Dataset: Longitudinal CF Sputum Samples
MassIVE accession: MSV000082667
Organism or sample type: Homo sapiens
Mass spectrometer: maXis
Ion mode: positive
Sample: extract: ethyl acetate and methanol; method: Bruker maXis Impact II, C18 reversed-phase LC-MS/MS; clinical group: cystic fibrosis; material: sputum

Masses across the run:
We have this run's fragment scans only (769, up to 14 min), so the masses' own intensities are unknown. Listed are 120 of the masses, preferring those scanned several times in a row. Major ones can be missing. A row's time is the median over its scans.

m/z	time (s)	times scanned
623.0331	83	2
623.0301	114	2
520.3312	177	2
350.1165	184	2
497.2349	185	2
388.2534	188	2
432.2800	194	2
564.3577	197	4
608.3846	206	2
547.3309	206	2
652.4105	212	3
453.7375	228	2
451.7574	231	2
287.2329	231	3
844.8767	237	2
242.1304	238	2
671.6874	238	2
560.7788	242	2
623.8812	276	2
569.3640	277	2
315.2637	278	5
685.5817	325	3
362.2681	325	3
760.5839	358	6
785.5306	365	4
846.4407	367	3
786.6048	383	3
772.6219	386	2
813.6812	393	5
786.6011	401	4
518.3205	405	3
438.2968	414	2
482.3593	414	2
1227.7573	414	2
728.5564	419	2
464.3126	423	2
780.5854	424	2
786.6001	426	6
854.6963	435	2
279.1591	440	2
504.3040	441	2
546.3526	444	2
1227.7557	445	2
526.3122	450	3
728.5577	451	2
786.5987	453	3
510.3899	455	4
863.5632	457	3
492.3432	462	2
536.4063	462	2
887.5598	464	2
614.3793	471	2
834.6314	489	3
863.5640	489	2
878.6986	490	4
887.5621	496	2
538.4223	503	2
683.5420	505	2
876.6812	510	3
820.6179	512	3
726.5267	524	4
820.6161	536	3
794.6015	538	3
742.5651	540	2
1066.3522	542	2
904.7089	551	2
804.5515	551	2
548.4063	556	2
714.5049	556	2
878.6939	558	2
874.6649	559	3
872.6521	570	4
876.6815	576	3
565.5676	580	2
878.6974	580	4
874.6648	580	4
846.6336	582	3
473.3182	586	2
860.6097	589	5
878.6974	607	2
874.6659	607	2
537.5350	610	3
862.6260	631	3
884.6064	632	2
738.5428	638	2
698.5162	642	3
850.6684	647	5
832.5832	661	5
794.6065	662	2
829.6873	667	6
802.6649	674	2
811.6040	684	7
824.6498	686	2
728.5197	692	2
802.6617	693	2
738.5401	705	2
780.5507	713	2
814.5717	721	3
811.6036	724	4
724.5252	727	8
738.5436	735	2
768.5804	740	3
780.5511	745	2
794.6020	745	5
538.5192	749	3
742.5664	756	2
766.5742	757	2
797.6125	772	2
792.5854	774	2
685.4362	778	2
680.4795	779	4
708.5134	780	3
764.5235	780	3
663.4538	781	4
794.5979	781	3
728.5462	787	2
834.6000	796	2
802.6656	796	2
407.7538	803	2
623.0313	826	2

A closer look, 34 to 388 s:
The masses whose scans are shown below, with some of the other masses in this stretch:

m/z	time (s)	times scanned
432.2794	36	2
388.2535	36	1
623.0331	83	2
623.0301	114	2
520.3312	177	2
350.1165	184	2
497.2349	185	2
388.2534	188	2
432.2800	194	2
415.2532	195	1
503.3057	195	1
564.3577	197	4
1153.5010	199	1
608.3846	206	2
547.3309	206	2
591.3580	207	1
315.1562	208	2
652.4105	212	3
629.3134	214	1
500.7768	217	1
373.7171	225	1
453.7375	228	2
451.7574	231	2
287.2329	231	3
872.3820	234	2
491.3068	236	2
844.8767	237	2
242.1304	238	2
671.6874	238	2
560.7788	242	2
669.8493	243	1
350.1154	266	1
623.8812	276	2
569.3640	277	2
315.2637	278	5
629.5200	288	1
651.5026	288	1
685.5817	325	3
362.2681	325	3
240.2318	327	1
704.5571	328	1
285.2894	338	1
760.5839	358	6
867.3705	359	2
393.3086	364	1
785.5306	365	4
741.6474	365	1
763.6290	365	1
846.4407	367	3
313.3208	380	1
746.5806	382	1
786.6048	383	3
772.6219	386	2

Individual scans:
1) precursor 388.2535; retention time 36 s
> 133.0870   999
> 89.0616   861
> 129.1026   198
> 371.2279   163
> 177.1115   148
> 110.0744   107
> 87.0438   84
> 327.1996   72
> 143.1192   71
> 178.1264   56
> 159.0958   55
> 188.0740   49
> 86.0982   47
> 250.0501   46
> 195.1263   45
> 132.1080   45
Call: Likely Octaethylene glycol, OCCOCCOCCOCCOCCOCCOCCOCCO (C16H34O9, [M+NH4]+). Confidence 0.85. Class: Organooxygen compounds. This scan alone may not settle the call.
Peak assignments:
- 371.2279: C16H35O9+ (NH3 lost)
- 177.1115: C8H17O4+ from *CCOCCOCCOCCO
- 133.0870: C6H13O3+ from *CCOCCOCCO
- 87.0438: C4H7O2+
Structure candidates for C16H34O9 [M+NH4]+, most likely first:
- 85% Octaethylene glycol, OCCOCCOCCOCCOCCOCCOCCOCCO
- 15% something else

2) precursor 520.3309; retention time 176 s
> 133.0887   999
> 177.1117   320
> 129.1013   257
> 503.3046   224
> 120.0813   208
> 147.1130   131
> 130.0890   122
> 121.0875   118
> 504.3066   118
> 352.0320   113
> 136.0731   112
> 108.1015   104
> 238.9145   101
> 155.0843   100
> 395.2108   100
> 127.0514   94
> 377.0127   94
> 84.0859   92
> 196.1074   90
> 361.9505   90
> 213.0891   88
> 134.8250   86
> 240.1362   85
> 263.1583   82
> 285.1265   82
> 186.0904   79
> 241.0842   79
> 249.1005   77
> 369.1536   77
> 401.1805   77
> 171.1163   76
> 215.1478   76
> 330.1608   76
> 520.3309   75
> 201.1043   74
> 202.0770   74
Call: Tentative composition C22H50NO12+. Confidence 0.75. Class: Organooxygen compounds.
Peak assignments:
- 520.3309: C22H50NO12+ (precursor)
- 503.3046: C22H47O12+ (NH3 lost)
- 177.1117: C8H17O4+
- 171.1163: C13H15+

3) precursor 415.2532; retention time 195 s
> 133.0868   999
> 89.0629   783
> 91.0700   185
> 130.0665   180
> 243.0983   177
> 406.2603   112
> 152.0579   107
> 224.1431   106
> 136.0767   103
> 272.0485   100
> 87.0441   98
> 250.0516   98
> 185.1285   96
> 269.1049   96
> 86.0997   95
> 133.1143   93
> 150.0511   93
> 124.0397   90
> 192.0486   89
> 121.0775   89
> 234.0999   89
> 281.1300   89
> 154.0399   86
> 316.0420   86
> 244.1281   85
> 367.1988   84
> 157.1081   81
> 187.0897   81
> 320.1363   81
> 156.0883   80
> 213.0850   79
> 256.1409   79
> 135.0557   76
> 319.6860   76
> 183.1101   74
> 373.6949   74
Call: Likely Nonaethylene glycol, OCCOCCOCCOCCOCCOCCOCCOCCOCCO (C18H38O10, [M+H]+). Some main peaks are unassigned, so the spectrum may be mixed.

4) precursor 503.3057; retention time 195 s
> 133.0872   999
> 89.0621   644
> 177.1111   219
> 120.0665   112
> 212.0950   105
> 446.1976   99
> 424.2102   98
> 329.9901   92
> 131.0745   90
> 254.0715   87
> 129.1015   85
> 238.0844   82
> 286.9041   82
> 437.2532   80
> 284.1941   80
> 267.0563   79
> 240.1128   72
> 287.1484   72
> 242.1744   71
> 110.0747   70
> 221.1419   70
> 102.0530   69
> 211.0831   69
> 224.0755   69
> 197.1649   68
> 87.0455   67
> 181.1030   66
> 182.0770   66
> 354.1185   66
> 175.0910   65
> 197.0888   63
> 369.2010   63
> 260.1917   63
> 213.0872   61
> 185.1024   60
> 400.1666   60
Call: The ion is C22H47O12+.

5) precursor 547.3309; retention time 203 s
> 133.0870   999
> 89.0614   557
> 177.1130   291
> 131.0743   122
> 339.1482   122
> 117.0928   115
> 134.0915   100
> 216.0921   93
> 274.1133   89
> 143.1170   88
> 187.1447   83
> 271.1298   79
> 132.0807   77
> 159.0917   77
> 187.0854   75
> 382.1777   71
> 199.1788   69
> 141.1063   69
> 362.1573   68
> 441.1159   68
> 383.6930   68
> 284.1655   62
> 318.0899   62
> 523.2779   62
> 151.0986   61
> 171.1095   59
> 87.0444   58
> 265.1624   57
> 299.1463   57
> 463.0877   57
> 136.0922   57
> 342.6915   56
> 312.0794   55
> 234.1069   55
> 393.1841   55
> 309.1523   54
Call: Likely dodecaethylene glycol, OCCOCCOCCOCCOCCOCCOCCOCCOCCOCCOCCOCCO (C24H50O13, [M+H]+). Confidence 0.82. Class: Organooxygen compounds.
Peak assignments:
- 177.1130: C8H17O4+ from *CCOCCOCCOCCO
- 133.0870: C6H13O3+ from *CCOCCOCCO
- 87.0444: C4H7O2+
Structure candidates for C24H50O13 [M+H]+, most likely first:
- 82% dodecaethylene glycol, OCCOCCOCCOCCOCCOCCOCCOCCOCCOCCOCCOCCO
- 5% OCCOCCOCCOCCOCCOCCCCOCCOCCOCCOCCOCCOO
- 13% something else

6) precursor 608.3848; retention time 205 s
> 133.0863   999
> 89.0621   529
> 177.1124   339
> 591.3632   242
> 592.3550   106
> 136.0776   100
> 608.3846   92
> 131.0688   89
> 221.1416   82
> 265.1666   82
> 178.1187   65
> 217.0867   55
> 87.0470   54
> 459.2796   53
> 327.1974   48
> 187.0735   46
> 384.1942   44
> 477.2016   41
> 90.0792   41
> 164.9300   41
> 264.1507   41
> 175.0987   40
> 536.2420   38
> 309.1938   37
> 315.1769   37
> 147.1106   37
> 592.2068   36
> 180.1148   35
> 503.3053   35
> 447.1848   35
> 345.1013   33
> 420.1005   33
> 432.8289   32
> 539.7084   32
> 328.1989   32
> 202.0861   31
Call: HO-PEG13-OH, OCCOCCOCCOCCOCCOCCOCCOCCOCCOCCOCCOCCOCCO; C26H54O14, [M+NH4]+. No standard was run. Confidence 0.91. Class: Organooxygen compounds.
Peak assignments:
- 608.3846: C26H58NO14+ (precursor)
- 592.3550: C25H54NO14+ (CH4 lost)
- 459.2796: C20H43O11+ from *OCCOCCOCCOCCOCCOCCOCCOCCOCCOCCO
- 327.1974: C21H27O3+
- 217.0867: C13H13O3+
- 177.1124: C8H17O4+ from *CCOCCOCCOCCO
- 133.0863: C6H13O3+ from *CCOCCOCCO
Structure candidates for C26H54O14 [M+NH4]+, most likely first:
- 91% HO-PEG13-OH, OCCOCCOCCOCCOCCOCCOCCOCCOCCOCCOCCOCCOCCO
- 9% something else

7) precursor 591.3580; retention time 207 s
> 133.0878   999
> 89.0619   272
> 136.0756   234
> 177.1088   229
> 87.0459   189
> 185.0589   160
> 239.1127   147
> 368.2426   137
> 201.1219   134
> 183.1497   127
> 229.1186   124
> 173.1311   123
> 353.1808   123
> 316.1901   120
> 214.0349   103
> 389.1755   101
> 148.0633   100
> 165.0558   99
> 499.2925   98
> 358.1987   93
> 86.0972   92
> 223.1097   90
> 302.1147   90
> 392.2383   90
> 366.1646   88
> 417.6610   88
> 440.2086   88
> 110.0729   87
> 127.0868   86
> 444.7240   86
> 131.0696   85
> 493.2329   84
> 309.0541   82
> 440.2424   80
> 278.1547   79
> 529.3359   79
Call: Comes out with scan 6, and together they fit one molecule, C26H54O14, as [M+NH4]+ there and [M+H]+ here. The ion is then C26H55O14+.

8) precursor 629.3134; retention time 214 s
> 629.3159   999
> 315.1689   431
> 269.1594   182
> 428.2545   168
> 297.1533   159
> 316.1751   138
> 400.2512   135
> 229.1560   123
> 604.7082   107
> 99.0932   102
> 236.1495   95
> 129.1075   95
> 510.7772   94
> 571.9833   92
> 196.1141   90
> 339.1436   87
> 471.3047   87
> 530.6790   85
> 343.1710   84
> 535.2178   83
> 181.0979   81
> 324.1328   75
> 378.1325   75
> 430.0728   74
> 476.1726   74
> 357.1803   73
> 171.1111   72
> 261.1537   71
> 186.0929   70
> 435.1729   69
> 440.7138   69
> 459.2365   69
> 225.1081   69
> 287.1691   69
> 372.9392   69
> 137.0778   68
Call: Tentative composition C26H54KO14+. Another ion of the same compound would help confirm this.

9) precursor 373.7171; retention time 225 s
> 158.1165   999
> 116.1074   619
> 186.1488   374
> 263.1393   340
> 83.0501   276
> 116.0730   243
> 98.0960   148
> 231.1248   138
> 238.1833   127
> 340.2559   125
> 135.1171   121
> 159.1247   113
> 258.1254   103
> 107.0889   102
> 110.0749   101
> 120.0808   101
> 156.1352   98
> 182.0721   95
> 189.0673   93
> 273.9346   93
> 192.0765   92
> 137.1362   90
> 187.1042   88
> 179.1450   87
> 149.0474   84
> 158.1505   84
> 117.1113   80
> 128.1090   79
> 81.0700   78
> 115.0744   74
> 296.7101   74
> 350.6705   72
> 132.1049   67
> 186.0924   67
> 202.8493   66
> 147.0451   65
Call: Small ions: 135.1171 C10H15+, 120.0808 C8H10N+, 116.1074 C6H14NO+, 98.0960 C6H12N+, 81.0700 C6H9+.

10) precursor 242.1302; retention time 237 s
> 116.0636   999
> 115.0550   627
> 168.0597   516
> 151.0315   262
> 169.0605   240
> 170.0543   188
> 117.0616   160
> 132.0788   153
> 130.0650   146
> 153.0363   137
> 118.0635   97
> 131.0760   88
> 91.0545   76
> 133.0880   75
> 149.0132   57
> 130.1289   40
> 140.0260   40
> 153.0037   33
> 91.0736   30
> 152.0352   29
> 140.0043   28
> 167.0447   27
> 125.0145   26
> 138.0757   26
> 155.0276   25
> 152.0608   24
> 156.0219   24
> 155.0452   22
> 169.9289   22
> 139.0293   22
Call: Small ions: 130.0650 C9H8N+, 115.0550 C9H7+, 91.0545 C7H7+.

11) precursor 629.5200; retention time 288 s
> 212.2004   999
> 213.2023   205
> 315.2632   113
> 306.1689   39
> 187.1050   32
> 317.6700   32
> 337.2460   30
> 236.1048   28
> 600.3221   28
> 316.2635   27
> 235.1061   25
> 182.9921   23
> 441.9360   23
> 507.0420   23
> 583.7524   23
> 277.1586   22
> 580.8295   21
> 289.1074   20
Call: Tentative composition C34H69N4O6+. Confidence 0.84.
Peak assignments:
- 315.2632: C17H35N2O3+
- 212.2004: C13H26NO+

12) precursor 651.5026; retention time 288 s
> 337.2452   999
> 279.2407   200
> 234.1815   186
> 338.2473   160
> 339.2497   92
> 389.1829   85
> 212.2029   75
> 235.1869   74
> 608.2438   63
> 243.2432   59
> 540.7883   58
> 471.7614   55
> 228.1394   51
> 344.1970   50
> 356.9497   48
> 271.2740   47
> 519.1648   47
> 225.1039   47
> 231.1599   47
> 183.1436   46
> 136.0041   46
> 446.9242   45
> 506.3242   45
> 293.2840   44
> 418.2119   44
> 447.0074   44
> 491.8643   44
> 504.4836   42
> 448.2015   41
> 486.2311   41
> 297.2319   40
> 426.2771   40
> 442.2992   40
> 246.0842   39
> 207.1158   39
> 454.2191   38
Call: Tentative composition C34H68N4NaO6+. This scan alone may not settle the call. Confidence 0.74.
Peak assignments:
- 297.2319: C20H29N2+
- 293.2840: C20H37O+
- 271.2740: C16H35N2O+
- 243.2432: C14H31N2O+
- 234.1815: C10H24N3O3+
- 228.1394: C15H18NO+

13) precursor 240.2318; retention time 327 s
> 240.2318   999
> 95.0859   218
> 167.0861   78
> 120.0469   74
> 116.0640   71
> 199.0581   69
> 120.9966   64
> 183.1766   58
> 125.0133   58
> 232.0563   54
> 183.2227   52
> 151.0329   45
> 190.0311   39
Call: Tentative composition C15H30NO+.

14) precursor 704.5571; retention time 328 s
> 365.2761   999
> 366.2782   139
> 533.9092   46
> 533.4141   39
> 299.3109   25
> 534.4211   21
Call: Tentative composition C39H79NO7P+.

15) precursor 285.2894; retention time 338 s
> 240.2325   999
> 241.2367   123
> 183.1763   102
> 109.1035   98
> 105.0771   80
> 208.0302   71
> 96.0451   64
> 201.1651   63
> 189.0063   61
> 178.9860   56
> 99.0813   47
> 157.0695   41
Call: [M+H]+ of C17H36N2O; a weak lead is N-[3-(Dimethylamino)propyl]dodecanamide, CCCCCCCCCCCC(=O)NCCCN(C)C or something close to it. This spectrum alone may not be enough to confirm it. Confidence 0.53.
Peak assignments:
- 240.2325: C15H30NO+ (C2H7N lost)
- 99.0813: C6H11O+ (C11H26N2 lost)

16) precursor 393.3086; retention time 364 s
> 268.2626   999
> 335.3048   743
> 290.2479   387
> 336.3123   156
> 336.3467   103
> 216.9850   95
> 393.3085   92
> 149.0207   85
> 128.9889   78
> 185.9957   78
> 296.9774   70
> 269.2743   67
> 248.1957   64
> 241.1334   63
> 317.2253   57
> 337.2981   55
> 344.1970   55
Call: Tentative composition C21H42N2NaO3+. Confidence 0.51.
Peak assignments:
- 393.3085: C21H42N2NaO3+ (precursor)
- 290.2479: C19H32NO+
- 268.2626: C17H34NO+ (C4H8NNaO2 lost)
Structure candidates for C21H42N2O3 [M+Na]+, most likely first:
- 48% Myristamidopropyl betaine, CCCCCCCCCCCCCC(=O)NCCC[N+](C)(C)CC(=O)[O-]
- 52% something else

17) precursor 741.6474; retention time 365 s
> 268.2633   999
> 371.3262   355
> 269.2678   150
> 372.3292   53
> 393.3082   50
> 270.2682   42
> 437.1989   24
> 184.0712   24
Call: Tentative composition C42H85N4O6+. Confidence 0.81.
Peak assignments:
- 393.3082: C18H41N4O5+
- 371.3262: C21H43N2O3+
- 268.2633: C17H34NO+

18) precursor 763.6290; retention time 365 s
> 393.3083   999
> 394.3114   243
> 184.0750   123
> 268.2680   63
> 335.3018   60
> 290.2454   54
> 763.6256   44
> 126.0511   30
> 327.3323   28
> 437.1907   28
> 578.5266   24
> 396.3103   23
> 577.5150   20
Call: Tentative composition C42H84N4NaO6+. Confidence 0.80. Class: Carboxylic acids and derivatives.
Peak assignments:
- 763.6256: C42H84N4NaO6+ (precursor)
- 335.3018: C16H39N4O3+

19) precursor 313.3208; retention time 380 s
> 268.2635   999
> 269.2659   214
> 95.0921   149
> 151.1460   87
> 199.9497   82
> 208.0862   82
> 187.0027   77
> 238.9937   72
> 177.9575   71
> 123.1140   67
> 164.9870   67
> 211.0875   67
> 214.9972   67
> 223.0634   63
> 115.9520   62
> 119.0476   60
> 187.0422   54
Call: Ion C19H41N2O+, likely [M+H]+ of C19H40N2O; structure open. Confidence 0.80.
Peak assignments:
- 268.2635: C17H34NO+ (C2H7N lost)

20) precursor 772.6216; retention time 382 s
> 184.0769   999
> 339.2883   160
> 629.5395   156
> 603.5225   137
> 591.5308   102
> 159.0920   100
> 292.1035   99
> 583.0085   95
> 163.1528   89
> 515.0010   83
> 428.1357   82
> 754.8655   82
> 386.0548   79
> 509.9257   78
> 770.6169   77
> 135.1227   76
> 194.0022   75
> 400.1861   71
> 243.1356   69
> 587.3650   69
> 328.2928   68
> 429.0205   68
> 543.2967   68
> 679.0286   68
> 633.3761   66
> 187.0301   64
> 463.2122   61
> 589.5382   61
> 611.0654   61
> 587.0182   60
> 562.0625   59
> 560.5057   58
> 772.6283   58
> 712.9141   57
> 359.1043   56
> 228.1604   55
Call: Tentative composition C44H87NO7P+.

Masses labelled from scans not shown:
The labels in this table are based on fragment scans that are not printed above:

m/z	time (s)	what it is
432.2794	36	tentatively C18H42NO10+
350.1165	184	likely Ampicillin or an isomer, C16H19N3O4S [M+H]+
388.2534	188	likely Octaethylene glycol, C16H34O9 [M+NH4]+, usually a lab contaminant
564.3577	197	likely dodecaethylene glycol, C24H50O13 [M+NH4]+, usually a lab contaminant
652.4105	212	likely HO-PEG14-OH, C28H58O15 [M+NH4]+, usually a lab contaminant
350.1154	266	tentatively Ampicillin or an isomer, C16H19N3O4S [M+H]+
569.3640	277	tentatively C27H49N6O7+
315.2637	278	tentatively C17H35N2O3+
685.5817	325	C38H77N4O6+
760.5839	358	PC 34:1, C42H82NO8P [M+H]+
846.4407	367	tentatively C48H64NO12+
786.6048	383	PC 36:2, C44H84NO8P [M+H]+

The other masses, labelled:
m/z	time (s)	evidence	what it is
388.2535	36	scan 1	likely Octaethylene glycol, C16H34O9 [M+NH4]+, usually a lab contaminant
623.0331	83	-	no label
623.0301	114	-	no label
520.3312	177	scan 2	tentatively C22H50NO12+, in a PEG-type series, so probably a contaminant
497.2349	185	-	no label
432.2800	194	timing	probably [M+NH4]+ of the molecule that gives 415.2532 (likely Nonaethylene glycol), usually a lab contaminant
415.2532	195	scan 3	likely Nonaethylene glycol, C18H38O10 [M+H]+ (the spectrum may be mixed), usually a lab contaminant
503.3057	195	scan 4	probably C22H47O12+
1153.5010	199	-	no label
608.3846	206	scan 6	HO-PEG13-OH, C26H54O14 [M+NH4]+, usually a lab contaminant
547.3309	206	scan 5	likely dodecaethylene glycol, C24H50O13 [M+H]+, usually a lab contaminant
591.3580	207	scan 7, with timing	probably [M+H]+ of the molecule that gives 608.3846 (HO-PEG13-OH), usually a lab contaminant
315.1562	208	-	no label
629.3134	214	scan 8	tentatively C26H54KO14+
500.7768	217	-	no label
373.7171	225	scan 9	no label
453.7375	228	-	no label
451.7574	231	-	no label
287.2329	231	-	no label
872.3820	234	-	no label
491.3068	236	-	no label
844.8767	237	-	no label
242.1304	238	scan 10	no label
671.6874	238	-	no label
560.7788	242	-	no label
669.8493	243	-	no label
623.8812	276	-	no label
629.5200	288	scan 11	tentatively C34H69N4O6+
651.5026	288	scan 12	tentatively C34H68N4NaO6+
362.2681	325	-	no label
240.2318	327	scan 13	tentatively C15H30NO+
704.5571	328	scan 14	tentatively C39H79NO7P+
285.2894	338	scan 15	tentatively N-[3-(Dimethylamino)propyl]dodecanamide or an isomer, C17H36N2O [M+H]+, usually a lab contaminant
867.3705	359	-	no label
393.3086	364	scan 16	tentatively C21H42N2NaO3+
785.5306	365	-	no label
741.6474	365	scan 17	tentatively C42H85N4O6+
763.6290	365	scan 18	tentatively C42H84N4NaO6+
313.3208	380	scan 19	probably C19H40N2O [M+H]+
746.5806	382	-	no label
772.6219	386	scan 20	tentatively C44H87NO7P+

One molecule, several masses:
- At 195 s, 2 masses probably come from one molecule, likely Nonaethylene glycol (C18H38O10), usually a lab contaminant: 415.2532 [M+H]+ and 432.2800 [M+NH4]+.
- At 206 s, 2 masses probably come from one molecule, HO-PEG13-OH (C26H54O14), usually a lab contaminant: 608.3846 [M+NH4]+ and 591.3580 [M+H]+.